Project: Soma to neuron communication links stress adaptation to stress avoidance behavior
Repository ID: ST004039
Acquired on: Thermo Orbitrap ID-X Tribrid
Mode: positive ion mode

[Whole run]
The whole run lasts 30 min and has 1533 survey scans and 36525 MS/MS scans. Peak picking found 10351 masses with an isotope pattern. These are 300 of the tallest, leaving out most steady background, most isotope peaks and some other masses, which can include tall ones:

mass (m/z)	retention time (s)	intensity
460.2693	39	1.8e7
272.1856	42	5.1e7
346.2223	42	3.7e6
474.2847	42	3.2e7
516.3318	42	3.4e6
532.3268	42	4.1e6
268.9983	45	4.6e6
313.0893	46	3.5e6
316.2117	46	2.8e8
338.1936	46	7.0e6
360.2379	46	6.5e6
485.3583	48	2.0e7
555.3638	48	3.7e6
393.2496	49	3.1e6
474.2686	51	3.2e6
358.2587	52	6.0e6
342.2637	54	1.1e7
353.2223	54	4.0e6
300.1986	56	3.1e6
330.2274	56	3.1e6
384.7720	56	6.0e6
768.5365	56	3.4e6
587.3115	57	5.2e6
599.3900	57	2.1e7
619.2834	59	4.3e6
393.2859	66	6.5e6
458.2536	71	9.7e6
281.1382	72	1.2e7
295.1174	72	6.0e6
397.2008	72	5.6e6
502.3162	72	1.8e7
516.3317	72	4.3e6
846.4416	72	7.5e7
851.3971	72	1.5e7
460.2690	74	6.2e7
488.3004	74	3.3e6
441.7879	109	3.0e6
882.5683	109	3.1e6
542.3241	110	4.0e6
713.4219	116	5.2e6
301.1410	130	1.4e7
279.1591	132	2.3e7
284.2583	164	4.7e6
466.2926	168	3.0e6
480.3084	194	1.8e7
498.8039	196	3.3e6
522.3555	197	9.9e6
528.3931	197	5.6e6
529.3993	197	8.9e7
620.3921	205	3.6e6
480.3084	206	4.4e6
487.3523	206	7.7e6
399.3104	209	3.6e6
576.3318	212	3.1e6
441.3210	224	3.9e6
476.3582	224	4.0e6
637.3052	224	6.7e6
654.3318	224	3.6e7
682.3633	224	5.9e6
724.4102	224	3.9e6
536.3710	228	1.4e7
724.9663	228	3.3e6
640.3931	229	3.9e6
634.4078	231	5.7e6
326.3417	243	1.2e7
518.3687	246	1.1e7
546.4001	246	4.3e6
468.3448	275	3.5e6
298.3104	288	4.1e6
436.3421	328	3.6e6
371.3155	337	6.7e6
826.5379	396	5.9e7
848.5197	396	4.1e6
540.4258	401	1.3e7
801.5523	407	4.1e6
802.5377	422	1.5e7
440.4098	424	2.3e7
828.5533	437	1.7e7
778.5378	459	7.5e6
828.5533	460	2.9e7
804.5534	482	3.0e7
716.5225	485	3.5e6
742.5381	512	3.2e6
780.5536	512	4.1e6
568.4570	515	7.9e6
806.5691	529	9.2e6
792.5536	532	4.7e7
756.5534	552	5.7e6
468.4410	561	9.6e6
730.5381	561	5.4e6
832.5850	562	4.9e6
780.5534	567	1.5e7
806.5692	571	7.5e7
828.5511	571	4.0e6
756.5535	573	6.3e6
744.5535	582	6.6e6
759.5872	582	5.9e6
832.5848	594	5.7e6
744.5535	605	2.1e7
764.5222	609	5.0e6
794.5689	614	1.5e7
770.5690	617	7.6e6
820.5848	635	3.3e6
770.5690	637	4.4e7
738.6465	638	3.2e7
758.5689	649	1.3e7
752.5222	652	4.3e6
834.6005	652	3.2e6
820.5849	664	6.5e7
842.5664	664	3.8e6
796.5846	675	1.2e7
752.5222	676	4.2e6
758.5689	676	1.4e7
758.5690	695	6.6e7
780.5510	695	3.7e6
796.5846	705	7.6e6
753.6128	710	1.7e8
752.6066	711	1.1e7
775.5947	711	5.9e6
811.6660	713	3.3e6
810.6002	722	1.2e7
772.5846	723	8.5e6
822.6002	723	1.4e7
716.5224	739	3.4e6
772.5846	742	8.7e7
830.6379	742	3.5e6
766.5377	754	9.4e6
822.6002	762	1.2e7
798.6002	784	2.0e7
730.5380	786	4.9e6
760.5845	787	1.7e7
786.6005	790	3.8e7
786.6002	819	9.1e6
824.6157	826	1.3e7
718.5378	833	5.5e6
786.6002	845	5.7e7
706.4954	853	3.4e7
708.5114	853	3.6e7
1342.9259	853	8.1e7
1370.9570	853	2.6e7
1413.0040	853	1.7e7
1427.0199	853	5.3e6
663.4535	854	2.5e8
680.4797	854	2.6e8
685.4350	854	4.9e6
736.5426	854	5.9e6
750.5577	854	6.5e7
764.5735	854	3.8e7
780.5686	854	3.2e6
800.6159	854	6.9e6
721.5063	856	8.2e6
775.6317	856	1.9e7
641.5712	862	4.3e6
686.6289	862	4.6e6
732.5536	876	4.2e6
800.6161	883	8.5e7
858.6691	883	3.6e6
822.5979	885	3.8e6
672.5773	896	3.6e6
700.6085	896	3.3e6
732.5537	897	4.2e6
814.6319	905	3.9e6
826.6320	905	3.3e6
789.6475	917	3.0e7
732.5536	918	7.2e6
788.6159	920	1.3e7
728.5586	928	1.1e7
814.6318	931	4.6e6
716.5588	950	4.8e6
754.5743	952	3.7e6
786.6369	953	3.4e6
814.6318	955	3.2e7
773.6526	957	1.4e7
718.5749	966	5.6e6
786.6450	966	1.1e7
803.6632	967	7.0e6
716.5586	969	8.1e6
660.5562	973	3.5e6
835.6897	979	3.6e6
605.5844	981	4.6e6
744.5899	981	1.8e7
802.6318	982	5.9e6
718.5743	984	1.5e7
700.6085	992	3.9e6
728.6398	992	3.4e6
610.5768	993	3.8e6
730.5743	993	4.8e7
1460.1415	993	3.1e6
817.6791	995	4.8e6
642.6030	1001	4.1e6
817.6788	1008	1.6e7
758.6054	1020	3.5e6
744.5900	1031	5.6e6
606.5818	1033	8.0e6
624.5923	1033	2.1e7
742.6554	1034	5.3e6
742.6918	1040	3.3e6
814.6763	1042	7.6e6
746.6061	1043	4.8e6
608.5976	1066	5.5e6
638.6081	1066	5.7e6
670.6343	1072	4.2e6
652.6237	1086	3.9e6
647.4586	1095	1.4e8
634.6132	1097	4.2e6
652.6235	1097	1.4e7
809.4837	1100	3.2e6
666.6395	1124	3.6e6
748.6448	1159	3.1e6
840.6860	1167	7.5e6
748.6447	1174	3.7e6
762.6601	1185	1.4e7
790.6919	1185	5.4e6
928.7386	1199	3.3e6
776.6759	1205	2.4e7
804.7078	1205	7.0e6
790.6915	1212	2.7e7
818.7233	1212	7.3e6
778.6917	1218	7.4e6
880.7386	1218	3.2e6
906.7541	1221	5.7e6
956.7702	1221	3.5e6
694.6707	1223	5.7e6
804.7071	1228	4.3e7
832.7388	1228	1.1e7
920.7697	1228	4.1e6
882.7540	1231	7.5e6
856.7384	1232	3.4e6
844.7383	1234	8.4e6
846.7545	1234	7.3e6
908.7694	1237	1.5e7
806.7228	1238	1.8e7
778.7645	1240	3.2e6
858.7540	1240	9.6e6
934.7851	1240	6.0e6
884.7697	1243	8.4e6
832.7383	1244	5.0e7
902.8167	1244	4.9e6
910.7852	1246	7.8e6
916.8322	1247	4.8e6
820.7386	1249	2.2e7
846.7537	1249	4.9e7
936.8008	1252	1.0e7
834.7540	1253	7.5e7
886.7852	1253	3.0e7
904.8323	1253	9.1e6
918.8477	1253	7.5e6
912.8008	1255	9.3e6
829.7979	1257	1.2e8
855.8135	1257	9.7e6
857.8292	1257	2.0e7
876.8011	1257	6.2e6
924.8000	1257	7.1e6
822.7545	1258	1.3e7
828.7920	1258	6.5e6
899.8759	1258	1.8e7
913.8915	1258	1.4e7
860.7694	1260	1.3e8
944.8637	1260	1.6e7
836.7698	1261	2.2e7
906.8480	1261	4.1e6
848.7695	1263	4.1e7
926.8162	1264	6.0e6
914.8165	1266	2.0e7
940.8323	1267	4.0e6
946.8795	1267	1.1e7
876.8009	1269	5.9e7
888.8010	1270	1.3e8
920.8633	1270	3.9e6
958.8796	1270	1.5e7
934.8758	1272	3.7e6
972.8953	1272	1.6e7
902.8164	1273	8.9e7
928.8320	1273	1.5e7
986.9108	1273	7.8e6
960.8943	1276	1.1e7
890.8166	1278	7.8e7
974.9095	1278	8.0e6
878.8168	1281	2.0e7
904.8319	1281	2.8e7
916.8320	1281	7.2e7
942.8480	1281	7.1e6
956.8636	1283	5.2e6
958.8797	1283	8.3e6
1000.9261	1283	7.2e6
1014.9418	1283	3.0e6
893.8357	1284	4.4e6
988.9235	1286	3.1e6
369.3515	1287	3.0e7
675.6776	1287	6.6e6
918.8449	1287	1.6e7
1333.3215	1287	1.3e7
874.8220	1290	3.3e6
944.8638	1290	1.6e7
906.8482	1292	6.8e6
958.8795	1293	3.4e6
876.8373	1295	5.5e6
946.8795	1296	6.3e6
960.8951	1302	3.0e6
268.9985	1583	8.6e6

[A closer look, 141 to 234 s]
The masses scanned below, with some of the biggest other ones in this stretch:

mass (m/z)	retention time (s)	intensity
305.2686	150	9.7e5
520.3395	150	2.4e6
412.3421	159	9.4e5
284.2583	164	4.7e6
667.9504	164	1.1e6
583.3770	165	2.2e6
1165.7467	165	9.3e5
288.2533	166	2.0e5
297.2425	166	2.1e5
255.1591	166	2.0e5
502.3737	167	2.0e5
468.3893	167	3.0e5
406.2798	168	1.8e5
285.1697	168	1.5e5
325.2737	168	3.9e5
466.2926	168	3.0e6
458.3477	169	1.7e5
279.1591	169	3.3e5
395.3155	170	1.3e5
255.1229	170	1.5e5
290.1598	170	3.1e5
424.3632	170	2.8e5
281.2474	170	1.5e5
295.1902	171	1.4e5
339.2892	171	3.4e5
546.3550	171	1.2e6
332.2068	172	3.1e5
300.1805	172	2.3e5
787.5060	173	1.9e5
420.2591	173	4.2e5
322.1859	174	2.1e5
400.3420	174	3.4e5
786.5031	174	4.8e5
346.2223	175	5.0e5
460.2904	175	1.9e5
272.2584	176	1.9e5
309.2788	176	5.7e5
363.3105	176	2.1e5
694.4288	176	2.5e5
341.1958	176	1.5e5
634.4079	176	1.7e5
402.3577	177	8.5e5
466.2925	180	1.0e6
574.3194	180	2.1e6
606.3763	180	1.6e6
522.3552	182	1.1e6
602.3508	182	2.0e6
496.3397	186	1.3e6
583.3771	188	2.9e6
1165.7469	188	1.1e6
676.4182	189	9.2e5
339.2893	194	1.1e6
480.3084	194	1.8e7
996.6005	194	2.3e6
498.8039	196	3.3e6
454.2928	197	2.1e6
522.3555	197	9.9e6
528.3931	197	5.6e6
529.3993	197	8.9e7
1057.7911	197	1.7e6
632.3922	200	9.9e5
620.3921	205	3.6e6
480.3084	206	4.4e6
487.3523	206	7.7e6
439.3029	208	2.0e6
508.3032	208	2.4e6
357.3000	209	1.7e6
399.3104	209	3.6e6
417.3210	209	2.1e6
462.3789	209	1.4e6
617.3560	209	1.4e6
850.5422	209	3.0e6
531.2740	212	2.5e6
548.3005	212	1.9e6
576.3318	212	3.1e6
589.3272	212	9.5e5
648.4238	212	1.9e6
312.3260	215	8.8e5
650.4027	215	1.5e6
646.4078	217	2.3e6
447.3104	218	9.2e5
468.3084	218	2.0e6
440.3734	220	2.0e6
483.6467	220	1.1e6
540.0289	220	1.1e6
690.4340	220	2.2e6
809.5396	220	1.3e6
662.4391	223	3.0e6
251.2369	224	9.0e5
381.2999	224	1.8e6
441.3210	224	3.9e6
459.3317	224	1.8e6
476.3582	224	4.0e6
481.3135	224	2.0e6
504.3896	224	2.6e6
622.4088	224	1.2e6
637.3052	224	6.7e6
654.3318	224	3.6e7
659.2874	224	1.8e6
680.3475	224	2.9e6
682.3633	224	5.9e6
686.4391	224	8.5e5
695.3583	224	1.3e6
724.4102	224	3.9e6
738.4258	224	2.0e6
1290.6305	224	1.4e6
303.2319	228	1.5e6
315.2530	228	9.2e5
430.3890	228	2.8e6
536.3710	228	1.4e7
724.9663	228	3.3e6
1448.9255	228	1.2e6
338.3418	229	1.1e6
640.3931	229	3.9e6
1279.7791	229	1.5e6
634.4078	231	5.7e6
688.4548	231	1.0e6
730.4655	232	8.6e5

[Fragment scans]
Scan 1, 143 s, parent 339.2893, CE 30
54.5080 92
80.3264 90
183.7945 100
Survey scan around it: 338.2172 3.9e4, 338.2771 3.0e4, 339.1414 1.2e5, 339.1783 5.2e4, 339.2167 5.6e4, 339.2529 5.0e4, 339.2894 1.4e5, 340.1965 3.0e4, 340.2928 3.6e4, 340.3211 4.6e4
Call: Tentative composition C21H39O3+. A better scan would help confirm this. Much of the strong signal is not assigned to this ion. The spectrum may be mixed.

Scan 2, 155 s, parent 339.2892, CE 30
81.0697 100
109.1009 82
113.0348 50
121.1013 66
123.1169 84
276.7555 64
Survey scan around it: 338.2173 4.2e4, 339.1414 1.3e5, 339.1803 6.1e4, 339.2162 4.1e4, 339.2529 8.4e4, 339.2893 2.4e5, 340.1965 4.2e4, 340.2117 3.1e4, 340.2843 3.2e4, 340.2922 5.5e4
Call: The ion is C21H39O3+.
Assigned peaks:
81.0697 C6H9+
109.1009 C8H13+
121.1013 C9H13+
123.1169 C9H15+

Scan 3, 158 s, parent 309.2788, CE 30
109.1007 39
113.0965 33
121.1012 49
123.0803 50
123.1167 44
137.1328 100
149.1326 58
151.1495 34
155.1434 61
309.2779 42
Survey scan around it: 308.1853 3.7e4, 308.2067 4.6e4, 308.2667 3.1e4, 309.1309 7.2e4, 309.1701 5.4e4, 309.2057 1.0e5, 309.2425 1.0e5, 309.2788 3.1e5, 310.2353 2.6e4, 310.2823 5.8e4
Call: The ion is C20H37O2+.
Assigned peaks:
109.1007 C8H13+
113.0965 C7H13O+ loss of C13H24O
121.1012 C9H13+ loss of C11H24O2
123.0803 C8H11O+ loss of C12H26O
123.1167 C9H15+ loss of C11H22O2
137.1328 C10H17+ loss of C10H20O2
149.1326 C11H17+ loss of C9H20O2
155.1434 C10H19O+ loss of C10H18O
309.2779 C20H37O2+ precursor

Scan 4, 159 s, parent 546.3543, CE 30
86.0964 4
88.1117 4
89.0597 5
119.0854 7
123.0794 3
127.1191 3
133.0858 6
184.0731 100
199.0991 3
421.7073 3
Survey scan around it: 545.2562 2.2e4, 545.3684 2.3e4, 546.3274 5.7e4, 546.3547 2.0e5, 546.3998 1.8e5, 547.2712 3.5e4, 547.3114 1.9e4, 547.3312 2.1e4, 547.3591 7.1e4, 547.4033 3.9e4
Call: The ion is C28H53NO7P+.
Assigned peaks:
86.0964 C5H12N+
119.0854 C9H11+
184.0731 C5H15NO4P+

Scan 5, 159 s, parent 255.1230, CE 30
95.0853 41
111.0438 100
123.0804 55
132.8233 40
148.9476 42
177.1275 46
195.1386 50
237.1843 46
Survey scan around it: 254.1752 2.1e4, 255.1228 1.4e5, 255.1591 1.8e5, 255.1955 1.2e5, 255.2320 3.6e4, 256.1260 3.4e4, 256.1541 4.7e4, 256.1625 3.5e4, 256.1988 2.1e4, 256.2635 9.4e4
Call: Tentative composition C13H19O5+. A better scan would help confirm this. The spectrum may be mixed.
Assigned peaks:
95.0853 C7H11+ loss of C6H8O5
111.0438 C6H7O2+ loss of C7H12O3
123.0804 C8H11O+ loss of C5H8O4
177.1275 C12H17O+ loss of CH2O4

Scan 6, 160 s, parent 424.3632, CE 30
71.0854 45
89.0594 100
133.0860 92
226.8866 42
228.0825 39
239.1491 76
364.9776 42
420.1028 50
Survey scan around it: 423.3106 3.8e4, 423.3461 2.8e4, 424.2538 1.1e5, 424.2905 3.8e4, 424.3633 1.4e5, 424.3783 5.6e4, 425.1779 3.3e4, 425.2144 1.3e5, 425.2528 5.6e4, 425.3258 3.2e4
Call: Likely Laureth-5, CCCCCCCCCCCCOCCOCCOCCOCCOCCO or a close isomer (C22H46O6, [M+NH4]+). The spectrum may be mixed.
Assigned peaks:
71.0854 C5H11+
239.1491 C10H23O6+ loss of C12H27N

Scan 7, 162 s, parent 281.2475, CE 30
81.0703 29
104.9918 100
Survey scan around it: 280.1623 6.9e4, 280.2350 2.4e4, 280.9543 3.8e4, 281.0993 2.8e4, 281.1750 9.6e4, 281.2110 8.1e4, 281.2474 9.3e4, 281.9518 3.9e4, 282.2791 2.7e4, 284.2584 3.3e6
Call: Tentative composition C18H33O2+. A better scan would help confirm this. Much of the strong signal is not assigned to this ion. The spectrum may be mixed.

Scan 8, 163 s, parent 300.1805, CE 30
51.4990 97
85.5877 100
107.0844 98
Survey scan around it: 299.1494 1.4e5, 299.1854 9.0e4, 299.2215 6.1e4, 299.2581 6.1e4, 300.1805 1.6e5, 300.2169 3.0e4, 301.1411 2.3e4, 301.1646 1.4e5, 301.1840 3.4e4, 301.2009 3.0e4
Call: Tentative composition C15H26NO5+. This ion alone may not settle the call. Much of the strong signal is not assigned to this ion.

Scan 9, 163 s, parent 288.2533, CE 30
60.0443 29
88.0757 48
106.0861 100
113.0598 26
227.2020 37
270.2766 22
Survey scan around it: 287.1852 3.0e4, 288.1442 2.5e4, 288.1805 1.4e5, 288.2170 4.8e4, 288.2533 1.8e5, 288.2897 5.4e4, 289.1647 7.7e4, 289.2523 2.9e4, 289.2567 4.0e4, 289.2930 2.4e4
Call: Lauryl diethanolamide, CCCCCCCCCCCC(=O)N(CCO)CCO or a close isomer (C16H33NO3, [M+H]+). Likely class: Fatty Acyls.
Ranked candidates for C16H33NO3 [M+H]+:
Lauryl diethanolamide, CCCCCCCCCCCC(=O)N(CCO)CCO: 0.15
other: 0.85
Assigned peaks:
60.0443 C2H6NO+
88.0757 C4H10NO+
106.0861 C4H12NO2+ loss of C12H22O
113.0598 C6H9O2+

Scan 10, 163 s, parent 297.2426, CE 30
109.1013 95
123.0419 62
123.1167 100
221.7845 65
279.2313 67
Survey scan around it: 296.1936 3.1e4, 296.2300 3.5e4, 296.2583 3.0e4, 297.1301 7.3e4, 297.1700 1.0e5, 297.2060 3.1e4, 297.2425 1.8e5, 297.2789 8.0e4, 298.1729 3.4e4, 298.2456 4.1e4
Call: The ion is C18H33O3+.
Assigned peaks:
109.1013 C8H13+ loss of C10H20O3
123.1167 C9H15+ loss of C9H18O3
279.2313 C18H31O2+ loss of H2O

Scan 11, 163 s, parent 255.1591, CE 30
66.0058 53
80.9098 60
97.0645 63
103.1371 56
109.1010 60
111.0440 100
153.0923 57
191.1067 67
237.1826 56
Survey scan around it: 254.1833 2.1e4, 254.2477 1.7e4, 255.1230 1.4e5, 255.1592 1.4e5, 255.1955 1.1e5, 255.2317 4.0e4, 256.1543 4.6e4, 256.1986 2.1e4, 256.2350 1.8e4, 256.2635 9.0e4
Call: Tentative composition C14H23O4+. A better scan would help confirm this. The spectrum may be mixed.
Assigned peaks:
97.0645 C6H9O+ loss of C8H14O3
109.1010 C8H13+ loss of C6H10O4
111.0440 C6H7O2+ loss of C8H16O2
191.1067 C12H15O2+

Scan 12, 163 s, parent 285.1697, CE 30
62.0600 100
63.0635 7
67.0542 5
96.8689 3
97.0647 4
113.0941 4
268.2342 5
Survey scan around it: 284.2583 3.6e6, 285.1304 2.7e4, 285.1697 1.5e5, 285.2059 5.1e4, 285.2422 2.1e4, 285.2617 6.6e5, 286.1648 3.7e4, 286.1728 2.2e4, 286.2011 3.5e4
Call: Tentative composition C15H25O5+. A better scan would help confirm this. Much of the strong signal is not assigned to this ion. The spectrum may be mixed.

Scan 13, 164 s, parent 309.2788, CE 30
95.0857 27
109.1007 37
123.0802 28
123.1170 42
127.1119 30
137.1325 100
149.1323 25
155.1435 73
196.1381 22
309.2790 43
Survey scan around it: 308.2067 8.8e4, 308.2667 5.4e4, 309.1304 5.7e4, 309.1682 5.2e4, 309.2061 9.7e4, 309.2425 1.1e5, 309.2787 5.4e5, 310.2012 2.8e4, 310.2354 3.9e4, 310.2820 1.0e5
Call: The ion is C20H37O2+.
Assigned peaks:
95.0857 C7H11+
109.1007 C8H13+
123.0802 C8H11O+ loss of C12H26O
123.1170 C9H15+ loss of C11H22O2
127.1119 C8H15O+ loss of C12H22O
137.1325 C10H17+ loss of C10H20O2
149.1323 C11H17+ loss of C9H20O2
155.1435 C10H19O+ loss of C10H18O
309.2790 C20H37O2+ precursor

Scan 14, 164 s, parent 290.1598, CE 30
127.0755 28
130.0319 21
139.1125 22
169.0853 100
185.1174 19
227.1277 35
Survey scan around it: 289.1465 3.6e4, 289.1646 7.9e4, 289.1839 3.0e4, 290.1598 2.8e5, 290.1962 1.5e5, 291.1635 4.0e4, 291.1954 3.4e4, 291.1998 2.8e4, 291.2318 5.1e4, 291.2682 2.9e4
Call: Likely formula C13H20O6 ([M+NH4]+, ion C13H24NO6+).
Assigned peaks:
127.0755 C7H11O2+ loss of C6H13NO4
139.1125 C9H15O+ loss of C4H9NO5
169.0853 C9H13O3+ loss of C4H11NO3
185.1174 C10H17O3+ loss of C3H7NO3
227.1277 C12H19O4+ loss of CH5NO2

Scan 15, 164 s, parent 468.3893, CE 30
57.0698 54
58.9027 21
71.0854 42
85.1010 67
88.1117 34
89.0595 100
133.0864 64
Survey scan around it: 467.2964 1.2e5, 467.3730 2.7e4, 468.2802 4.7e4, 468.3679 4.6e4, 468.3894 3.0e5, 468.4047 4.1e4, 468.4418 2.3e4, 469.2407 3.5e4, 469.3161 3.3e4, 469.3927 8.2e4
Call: The ion is C24H54NO7+.
Assigned peaks:
57.0698 C4H9+
71.0854 C5H11+
85.1010 C6H13+

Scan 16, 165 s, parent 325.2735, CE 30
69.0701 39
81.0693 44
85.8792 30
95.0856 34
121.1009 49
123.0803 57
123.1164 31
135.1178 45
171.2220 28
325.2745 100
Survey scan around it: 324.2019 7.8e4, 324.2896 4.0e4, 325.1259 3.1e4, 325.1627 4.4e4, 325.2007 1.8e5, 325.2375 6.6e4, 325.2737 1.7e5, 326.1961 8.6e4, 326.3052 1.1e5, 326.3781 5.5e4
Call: Tentative composition C20H37O3+. The spectrum may be mixed.
Ranked candidates for C20H36O3 [M+H]+:
CC(CCC1C(C)(O)CCC2C(C)(C)CCCC21C)CC(=O)O: 0.08
CC(=CCO)CCC1C(C)(O)CCC2C(C)(C)C(O)CCC12C: 0.03
CC(CCC1(C)C(C)CCC2(C)C1CCCC2(C)O)CC(=O)O: 0.03
other: 0.86
Assigned peaks:
69.0701 C5H9+
81.0693 C6H9+
95.0856 C7H11+
121.1009 C9H13+
123.0803 C8H11O+
123.1164 C9H15+
325.2745 C20H37O3+ precursor

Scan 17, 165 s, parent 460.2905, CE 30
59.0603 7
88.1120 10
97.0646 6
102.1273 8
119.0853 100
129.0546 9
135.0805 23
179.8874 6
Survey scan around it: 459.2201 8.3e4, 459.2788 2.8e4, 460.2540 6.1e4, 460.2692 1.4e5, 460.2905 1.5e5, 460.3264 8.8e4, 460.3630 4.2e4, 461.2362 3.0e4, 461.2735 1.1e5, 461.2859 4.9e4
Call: Formula candidates: C23H42NO8+ 0.90. Assuming C23H42NO8+: fragments: 135.0805 C9H11O+, 129.0546 C6H9O3+, 119.0853 C9H11+, 97.0646 C6H9O+. The spectrum may be mixed.

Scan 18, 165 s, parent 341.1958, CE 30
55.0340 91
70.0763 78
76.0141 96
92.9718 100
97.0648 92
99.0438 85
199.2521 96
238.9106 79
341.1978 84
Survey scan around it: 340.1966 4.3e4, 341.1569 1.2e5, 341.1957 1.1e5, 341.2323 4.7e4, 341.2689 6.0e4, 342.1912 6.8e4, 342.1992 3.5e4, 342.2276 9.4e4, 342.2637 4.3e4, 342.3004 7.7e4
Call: Tentative composition C18H29O6+. A better scan would help confirm this. The spectrum may be mixed.

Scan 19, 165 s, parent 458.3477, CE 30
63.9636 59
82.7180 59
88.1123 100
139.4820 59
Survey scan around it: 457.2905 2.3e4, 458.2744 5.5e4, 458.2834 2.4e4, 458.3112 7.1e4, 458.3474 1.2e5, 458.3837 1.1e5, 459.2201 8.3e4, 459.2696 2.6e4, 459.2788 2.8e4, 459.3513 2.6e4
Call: Tentative composition C25H48NO6+. A better scan would help confirm this. Much of the strong signal is not assigned to this ion. The spectrum may be mixed.

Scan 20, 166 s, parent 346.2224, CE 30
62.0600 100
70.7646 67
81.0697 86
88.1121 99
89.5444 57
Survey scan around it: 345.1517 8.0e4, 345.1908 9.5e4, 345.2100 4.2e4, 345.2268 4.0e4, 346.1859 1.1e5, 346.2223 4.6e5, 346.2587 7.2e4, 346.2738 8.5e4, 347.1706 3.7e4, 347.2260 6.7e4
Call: Tentative composition C17H32NO6+.
Assigned peaks:
62.0600 C2H8NO+
81.0697 C6H9+
88.1121 C5H14N+

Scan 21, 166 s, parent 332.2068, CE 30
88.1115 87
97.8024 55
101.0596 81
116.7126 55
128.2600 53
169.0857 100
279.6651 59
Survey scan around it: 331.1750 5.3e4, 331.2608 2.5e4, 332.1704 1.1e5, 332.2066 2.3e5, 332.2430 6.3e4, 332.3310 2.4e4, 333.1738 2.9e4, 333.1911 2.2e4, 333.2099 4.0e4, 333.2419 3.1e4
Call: Tentative composition C16H30NO6+. A better scan would help confirm this.
Assigned peaks:
88.1115 C5H14N+
101.0596 C5H9O2+
169.0857 C9H13O3+ loss of C7H17NO3

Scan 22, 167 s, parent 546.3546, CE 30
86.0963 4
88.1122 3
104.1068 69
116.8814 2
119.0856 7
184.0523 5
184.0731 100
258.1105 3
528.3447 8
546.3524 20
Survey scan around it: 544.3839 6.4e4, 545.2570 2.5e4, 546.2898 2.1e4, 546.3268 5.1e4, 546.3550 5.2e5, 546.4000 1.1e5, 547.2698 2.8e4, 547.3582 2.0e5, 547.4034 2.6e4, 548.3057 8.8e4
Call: [M+H]+ of LPC 20:3, C28H52NO7P (rule-based lipid annotation).
Assigned peaks:
86.0963 C5H12N+
104.1068 C5H14NO+
119.0856 C9H11+
184.0731 C5H15NO4P+
528.3447 C28H51NO6P+ loss of H2O
546.3524 C28H53NO7P+ precursor

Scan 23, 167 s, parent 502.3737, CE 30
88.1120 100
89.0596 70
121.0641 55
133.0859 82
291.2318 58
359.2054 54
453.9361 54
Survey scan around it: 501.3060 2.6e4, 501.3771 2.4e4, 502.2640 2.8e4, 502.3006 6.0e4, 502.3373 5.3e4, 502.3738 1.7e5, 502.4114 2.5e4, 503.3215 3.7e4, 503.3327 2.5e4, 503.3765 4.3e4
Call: The ion is C27H52NO7+.
Assigned peaks:
121.0641 C8H9O+
359.2054 C18H31O7+ loss of C9H21N

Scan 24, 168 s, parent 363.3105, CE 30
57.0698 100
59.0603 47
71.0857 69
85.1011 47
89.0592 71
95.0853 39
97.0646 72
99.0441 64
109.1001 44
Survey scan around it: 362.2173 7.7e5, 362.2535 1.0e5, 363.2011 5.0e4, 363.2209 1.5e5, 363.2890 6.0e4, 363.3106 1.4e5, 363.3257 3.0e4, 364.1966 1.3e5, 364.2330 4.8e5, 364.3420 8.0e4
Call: The ion is C20H43O5+.
Assigned peaks:
57.0698 C4H9+
71.0857 C5H11+
85.1011 C6H13+
95.0853 C7H11+
97.0646 C6H9O+
99.0441 C5H7O2+
109.1001 C8H13+

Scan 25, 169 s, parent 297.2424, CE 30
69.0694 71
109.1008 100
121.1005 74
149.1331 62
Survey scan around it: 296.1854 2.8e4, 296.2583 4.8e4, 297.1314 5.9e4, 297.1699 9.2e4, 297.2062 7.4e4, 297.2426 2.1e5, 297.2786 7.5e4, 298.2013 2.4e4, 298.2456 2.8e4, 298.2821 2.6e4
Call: The ion is C18H33O3+.
Assigned peaks:
69.0694 C5H9+
109.1008 C8H13+ loss of C10H20O3
121.1005 C9H13+ loss of C9H20O3
149.1331 C11H17+ loss of C7H16O3

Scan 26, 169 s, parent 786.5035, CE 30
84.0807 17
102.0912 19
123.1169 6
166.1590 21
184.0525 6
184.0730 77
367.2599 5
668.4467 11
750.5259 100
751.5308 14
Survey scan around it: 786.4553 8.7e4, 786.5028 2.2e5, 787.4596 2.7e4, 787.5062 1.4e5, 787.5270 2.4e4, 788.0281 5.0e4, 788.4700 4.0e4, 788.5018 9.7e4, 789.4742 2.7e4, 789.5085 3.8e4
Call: Precursor ion composition C45H73NO8P+; no structure assigned.
Assigned peaks:
84.0807 C5H10N+
102.0912 C5H12NO+
123.1169 C9H15+
166.1590 C11H20N+
184.0730 C5H15NO4P+
367.2599 C18H40O5P+

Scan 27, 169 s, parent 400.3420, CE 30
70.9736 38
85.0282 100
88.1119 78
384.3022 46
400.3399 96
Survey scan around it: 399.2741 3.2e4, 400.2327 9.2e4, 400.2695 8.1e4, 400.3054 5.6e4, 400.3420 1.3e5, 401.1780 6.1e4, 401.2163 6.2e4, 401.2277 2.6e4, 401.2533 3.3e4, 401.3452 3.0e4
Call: The ion is C23H46NO4+.
Assigned peaks:
85.0282 C4H5O2+
88.1119 C5H14N+
400.3399 C23H46NO4+ precursor

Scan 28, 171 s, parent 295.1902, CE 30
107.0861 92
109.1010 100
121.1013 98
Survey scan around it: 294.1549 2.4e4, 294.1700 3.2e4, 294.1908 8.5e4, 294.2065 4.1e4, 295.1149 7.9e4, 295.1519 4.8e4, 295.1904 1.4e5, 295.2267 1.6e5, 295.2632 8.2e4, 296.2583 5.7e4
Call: The ion is C17H27O4+.
Assigned peaks:
107.0861 C8H11+ loss of C9H16O4
109.1010 C8H13+ loss of C9H14O4
121.1013 C9H13+ loss of C8H14O4

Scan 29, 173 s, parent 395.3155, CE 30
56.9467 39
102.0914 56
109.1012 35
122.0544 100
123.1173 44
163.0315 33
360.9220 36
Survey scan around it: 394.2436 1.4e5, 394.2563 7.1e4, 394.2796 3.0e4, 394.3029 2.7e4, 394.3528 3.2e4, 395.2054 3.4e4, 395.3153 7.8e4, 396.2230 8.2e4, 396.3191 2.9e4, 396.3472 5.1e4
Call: Tentative composition C24H43O4+. This ion alone may not settle the call. Much of the strong signal is not assigned to this ion. The spectrum may be mixed.

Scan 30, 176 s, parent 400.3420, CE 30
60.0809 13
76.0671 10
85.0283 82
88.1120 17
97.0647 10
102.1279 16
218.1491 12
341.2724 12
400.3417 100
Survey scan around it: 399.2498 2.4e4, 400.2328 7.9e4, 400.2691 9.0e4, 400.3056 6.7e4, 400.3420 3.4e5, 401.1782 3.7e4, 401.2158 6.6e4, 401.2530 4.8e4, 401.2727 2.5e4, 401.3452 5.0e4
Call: The ion is C23H46NO4+.
Assigned peaks:
60.0809 C3H10N+
85.0283 C4H5O2+
88.1120 C5H14N+
97.0647 C6H9O+
102.1279 C6H16N+
400.3417 C23H46NO4+ precursor

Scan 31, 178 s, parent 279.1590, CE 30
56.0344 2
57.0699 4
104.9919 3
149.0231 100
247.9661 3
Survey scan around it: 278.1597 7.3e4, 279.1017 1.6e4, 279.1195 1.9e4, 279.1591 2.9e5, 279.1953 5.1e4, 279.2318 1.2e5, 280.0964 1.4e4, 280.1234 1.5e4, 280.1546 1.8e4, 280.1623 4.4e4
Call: Likely formula C16H22O4 ([M+H]+, ion C16H23O4+).
Assigned peaks:
149.0231 C8H5O3+ loss of C8H18O

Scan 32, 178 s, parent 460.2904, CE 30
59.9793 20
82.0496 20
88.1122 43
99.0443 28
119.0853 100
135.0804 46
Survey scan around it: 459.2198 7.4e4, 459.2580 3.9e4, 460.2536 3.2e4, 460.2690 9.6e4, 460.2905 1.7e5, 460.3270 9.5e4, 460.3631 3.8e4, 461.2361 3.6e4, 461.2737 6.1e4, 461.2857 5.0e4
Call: Formula candidates: C23H42NO8+ 0.78. Assuming C23H42NO8+: fragments: 135.0804 C9H11O+, 119.0853 C9H11+, 99.0443 C5H7O2+. The spectrum may be mixed.

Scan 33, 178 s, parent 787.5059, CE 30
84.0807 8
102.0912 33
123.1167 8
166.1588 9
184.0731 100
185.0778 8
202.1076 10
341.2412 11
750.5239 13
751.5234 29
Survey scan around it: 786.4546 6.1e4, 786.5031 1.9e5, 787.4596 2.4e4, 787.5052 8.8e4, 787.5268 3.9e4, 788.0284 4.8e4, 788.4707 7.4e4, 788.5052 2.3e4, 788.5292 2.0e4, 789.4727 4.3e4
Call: Small ions: 166.1588 C11H20N+, 123.1167 C9H15+, 102.0912 C5H12NO+, 84.0807 C5H10N+. The spectrum may be mixed.

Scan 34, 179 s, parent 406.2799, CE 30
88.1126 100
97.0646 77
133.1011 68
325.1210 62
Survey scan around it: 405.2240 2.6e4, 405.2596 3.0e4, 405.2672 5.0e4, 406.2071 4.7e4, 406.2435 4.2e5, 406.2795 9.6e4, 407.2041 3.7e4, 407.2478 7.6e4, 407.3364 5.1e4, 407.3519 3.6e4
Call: Tentative composition C20H40NO7+. A better scan would help confirm this. The spectrum may be mixed.
Assigned peaks:
88.1126 C5H14N+
97.0646 C6H9O+
133.1011 C10H13+

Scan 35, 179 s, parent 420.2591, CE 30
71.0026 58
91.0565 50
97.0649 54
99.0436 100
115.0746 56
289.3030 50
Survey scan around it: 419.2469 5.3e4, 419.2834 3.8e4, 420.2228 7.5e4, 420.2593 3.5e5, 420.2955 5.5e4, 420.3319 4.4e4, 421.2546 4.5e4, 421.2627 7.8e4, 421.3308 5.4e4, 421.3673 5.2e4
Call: Tentative composition C20H38NO8+. A better scan would help confirm this.
Assigned peaks:
97.0649 C6H9O+
99.0436 C5H7O2+
115.0746 C6H11O2+

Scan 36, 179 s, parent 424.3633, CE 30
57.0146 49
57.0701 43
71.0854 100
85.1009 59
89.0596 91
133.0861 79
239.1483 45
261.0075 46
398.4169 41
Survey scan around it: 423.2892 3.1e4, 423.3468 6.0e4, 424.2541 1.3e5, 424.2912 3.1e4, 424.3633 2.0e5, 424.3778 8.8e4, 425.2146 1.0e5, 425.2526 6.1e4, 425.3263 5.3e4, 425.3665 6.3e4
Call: Tentatively Laureth-5, CCCCCCCCCCCCOCCOCCOCCOCCOCCO or a related isomer (C22H46O6, [M+NH4]+). Likely class: Organooxygen compounds. The spectrum may be mixed.
Assigned peaks:
57.0701 C4H9+
71.0854 C5H11+
85.1009 C6H13+
239.1483 C10H23O6+ loss of C12H27N

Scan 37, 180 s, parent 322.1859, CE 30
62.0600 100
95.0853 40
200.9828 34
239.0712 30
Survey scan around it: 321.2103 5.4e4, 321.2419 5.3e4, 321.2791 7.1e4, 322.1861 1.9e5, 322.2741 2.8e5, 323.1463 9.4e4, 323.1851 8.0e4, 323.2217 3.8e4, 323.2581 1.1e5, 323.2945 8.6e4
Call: Tentative composition C14H28NO7+. A better scan would help confirm this. The spectrum may be mixed.
Ranked candidates for C14H24O7 [M+NH4]+:
OCC(COCC1CO1)(COCC1CO1)COCC1CO1: 0.11
other: 0.89
Assigned peaks:
62.0600 C2H8NO+
95.0853 C7H11+

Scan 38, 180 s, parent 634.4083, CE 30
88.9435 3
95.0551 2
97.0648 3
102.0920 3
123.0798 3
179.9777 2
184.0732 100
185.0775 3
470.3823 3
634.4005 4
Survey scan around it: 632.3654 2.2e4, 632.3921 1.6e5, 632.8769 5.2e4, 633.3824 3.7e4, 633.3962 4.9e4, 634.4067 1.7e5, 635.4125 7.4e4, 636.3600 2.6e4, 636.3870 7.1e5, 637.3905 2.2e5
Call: Tentatively the lipid PS 26:0 (C32H62NO10P, [M+H-H2O]+).
Assigned peaks:
184.0732 C5H15NO4P+
634.4005 C32H61NO9P+ precursor

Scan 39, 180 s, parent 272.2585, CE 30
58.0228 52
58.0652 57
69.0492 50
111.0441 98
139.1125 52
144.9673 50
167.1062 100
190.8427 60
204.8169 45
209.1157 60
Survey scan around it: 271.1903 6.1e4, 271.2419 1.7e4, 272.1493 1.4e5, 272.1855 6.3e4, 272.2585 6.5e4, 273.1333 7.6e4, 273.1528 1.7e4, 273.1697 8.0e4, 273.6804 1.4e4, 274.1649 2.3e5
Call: Tentative composition C16H34NO2+. Much of the strong signal is not assigned to this ion. The spectrum may be mixed.

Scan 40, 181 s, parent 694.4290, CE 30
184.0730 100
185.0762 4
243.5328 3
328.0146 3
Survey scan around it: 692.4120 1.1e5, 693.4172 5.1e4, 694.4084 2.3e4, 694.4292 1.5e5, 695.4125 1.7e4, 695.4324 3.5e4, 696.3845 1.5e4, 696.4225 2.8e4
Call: Tentative composition C34H65NO11P+. This ion alone may not settle the call.
Assigned peaks:
184.0730 C5H15NO4P+

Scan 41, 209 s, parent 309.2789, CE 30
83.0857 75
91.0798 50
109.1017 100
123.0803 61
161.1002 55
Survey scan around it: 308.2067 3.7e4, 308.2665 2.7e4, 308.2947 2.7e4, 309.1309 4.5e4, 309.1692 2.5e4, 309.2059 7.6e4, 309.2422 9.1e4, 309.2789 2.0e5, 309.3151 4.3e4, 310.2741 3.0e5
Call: The ion is C20H37O2+.
Ranked candidates for C20H36O2 [M+H]+:
CCOC(=O)CCCCCCCCCCCCC1C=CCC1: 0.09
(2-cyclohexylcyclohexyl) octanoate, CCCCCCCC(=O)OC1CCCCC1C1CCCCC1: 0.03
other: 0.88
Assigned peaks:
83.0857 C6H11+
109.1017 C8H13+
123.0803 C8H11O+ loss of C12H26O

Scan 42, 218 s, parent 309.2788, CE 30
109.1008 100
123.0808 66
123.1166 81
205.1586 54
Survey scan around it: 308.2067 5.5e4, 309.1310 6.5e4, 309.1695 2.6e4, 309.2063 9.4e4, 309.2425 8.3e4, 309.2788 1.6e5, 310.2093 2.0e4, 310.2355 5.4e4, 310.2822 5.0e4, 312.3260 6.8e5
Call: The ion is C20H37O2+.
Assigned peaks:
109.1008 C8H13+
123.0808 C8H11O+ loss of C12H26O
123.1166 C9H15+ loss of C11H22O2

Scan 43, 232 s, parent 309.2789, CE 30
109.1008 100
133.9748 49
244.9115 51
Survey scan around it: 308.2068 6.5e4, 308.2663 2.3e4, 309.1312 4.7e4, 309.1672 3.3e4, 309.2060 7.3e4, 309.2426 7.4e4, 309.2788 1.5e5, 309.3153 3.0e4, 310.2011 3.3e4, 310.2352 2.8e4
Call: Tentative composition C20H37O2+. The spectrum may be mixed.

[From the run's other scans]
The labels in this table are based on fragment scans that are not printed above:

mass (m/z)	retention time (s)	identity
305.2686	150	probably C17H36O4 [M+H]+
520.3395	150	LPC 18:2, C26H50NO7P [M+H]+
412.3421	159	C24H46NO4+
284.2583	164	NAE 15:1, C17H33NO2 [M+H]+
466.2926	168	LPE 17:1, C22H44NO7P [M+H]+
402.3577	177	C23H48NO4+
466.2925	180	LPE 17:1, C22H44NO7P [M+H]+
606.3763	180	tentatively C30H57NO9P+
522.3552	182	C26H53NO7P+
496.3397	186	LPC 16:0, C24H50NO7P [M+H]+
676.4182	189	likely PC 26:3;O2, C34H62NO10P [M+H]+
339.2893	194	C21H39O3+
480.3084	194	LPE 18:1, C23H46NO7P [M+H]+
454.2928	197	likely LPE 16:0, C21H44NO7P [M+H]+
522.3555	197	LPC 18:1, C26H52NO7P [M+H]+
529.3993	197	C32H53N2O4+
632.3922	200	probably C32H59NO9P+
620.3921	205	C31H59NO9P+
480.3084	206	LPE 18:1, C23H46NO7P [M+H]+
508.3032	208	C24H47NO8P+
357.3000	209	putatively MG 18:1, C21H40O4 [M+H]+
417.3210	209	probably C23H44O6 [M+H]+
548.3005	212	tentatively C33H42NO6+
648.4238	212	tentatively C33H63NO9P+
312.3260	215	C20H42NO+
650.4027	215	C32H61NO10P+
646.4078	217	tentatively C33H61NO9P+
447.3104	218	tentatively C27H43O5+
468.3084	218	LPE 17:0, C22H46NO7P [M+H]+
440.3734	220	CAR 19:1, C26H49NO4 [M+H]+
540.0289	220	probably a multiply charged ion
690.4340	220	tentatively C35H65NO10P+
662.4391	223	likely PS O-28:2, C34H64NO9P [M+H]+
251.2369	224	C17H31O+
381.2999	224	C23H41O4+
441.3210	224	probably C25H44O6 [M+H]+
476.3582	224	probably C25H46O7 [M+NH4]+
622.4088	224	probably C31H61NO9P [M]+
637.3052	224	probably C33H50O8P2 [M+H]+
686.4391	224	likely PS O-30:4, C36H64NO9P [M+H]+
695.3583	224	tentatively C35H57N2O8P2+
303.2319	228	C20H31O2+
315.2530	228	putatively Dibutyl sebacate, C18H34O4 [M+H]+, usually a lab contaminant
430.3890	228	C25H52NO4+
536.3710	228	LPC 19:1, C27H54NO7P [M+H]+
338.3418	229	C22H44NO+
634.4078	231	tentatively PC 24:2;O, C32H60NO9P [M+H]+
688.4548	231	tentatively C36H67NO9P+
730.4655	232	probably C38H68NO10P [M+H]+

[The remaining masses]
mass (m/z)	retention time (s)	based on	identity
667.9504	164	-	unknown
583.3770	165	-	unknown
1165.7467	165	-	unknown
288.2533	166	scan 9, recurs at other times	Lauryl diethanolamide or an isomer, C16H33NO3 [M+H]+, usually a lab contaminant (perhaps background, or a peak's tail)
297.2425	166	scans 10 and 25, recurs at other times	C18H33O3+ (perhaps background, or a peak's tail)
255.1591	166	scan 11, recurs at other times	tentatively C14H23O4+ (the spectrum may be mixed) (perhaps background, or a peak's tail)
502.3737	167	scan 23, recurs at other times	C27H52NO7+ (perhaps background, or a peak's tail)
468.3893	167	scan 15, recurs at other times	C24H54NO7+ (perhaps background, or a peak's tail)
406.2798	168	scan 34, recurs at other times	tentatively C20H40NO7+ (the spectrum may be mixed) (perhaps background, or a peak's tail)
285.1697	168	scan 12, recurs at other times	tentatively C15H25O5+ (the spectrum may be mixed) (perhaps background, or a peak's tail)
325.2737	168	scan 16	tentatively C20H37O3+ (the spectrum may be mixed)
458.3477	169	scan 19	tentatively C25H48NO6+ (the spectrum may be mixed)
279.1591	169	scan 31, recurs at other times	probably C16H22O4 [M+H]+ (perhaps background, or a peak's tail)
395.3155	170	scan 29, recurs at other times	tentatively C24H43O4+ (the spectrum may be mixed) (perhaps background, or a peak's tail)
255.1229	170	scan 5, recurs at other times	tentatively C13H19O5+ (the spectrum may be mixed) (perhaps background, or a peak's tail)
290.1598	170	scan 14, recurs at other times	probably C13H20O6 [M+NH4]+ (perhaps background, or a peak's tail)
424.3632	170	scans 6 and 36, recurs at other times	likely Laureth-5 or an isomer, C22H46O6 [M+NH4]+ (the spectrum may be mixed), usually a lab contaminant (perhaps background, or a peak's tail)
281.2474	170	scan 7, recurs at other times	tentatively C18H33O2+ (the spectrum may be mixed) (perhaps background, or a peak's tail)
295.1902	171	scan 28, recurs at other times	C17H27O4+ (perhaps background, or a peak's tail)
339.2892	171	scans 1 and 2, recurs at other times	tentatively C21H39O3+ (the spectrum may be mixed) (perhaps background, or a peak's tail)
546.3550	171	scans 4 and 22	LPC 20:3, C28H52NO7P [M+H]+
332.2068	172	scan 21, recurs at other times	tentatively C16H30NO6+ (perhaps background, or a peak's tail)
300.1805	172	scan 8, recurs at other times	tentatively C15H26NO5+ (the spectrum may be mixed) (perhaps background, or a peak's tail)
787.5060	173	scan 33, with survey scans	probably an isotope peak of 786.5031
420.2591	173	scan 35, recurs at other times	tentatively C20H38NO8+ (perhaps background, or a peak's tail)
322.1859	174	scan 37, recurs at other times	tentatively C14H28NO7+ (the spectrum may be mixed) (perhaps background, or a peak's tail)
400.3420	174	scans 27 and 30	C23H46NO4+
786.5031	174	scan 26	C45H73NO8P+
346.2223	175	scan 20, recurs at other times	tentatively C17H32NO6+ (perhaps background, or a peak's tail)
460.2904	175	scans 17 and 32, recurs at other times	unknown (perhaps background, or a peak's tail)
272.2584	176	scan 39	tentatively C16H34NO2+ (the spectrum may be mixed)
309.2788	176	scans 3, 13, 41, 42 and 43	C20H37O2+
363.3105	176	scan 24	C20H43O5+
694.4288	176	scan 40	tentatively C34H65NO11P+
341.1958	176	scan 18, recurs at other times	tentatively C18H29O6+ (the spectrum may be mixed) (perhaps background, or a peak's tail)
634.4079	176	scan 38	tentatively PS 26:0, C32H62NO10P [M+H-H2O]+
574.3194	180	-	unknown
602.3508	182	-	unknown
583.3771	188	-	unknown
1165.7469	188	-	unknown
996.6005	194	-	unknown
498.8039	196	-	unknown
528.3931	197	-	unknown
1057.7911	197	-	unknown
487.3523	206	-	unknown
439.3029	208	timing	probably [M+Na]+ of the molecule that gives 417.3210 (C23H44O6)
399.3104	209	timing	probably [M+H-H2O]+ of the molecule that gives 417.3210 (C23H44O6)
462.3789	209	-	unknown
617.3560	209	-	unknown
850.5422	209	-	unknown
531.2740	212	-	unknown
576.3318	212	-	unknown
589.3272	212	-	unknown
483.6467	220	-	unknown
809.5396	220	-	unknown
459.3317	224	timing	probably [M+H]+ of the molecule that gives 476.3582 (C25H46O7)
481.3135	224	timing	probably [M+Na]+ of the molecule that gives 476.3582 (C25H46O7)
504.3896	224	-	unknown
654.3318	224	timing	probably [M+NH4]+ of the molecule that gives 637.3052 (C33H50O8P2)
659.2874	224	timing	probably [M+Na]+ of the molecule that gives 637.3052 (C33H50O8P2)
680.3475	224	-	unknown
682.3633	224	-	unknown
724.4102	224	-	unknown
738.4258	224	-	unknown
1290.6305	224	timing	probably [2M+NH4]+ of the molecule that gives 637.3052 (C33H50O8P2)
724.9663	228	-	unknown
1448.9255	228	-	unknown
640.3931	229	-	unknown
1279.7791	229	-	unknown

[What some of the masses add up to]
- At 209 s, 3 masses probably come from one molecule, C23H44O6: 417.3210 [M+H]+, 439.3029 [M+Na]+ and 399.3104 [M+H-H2O]+.
- At 224 s, 4 masses probably come from one molecule, C33H50O8P2: 637.3052 [M+H]+, 659.2874 [M+Na]+, 654.3318 [M+NH4]+ and 1290.6305 [2M+NH4]+.
- At 224 s, 3 masses probably come from one molecule, C25H46O7: 476.3582 [M+NH4]+, 459.3317 [M+H]+ and 481.3135 [M+Na]+.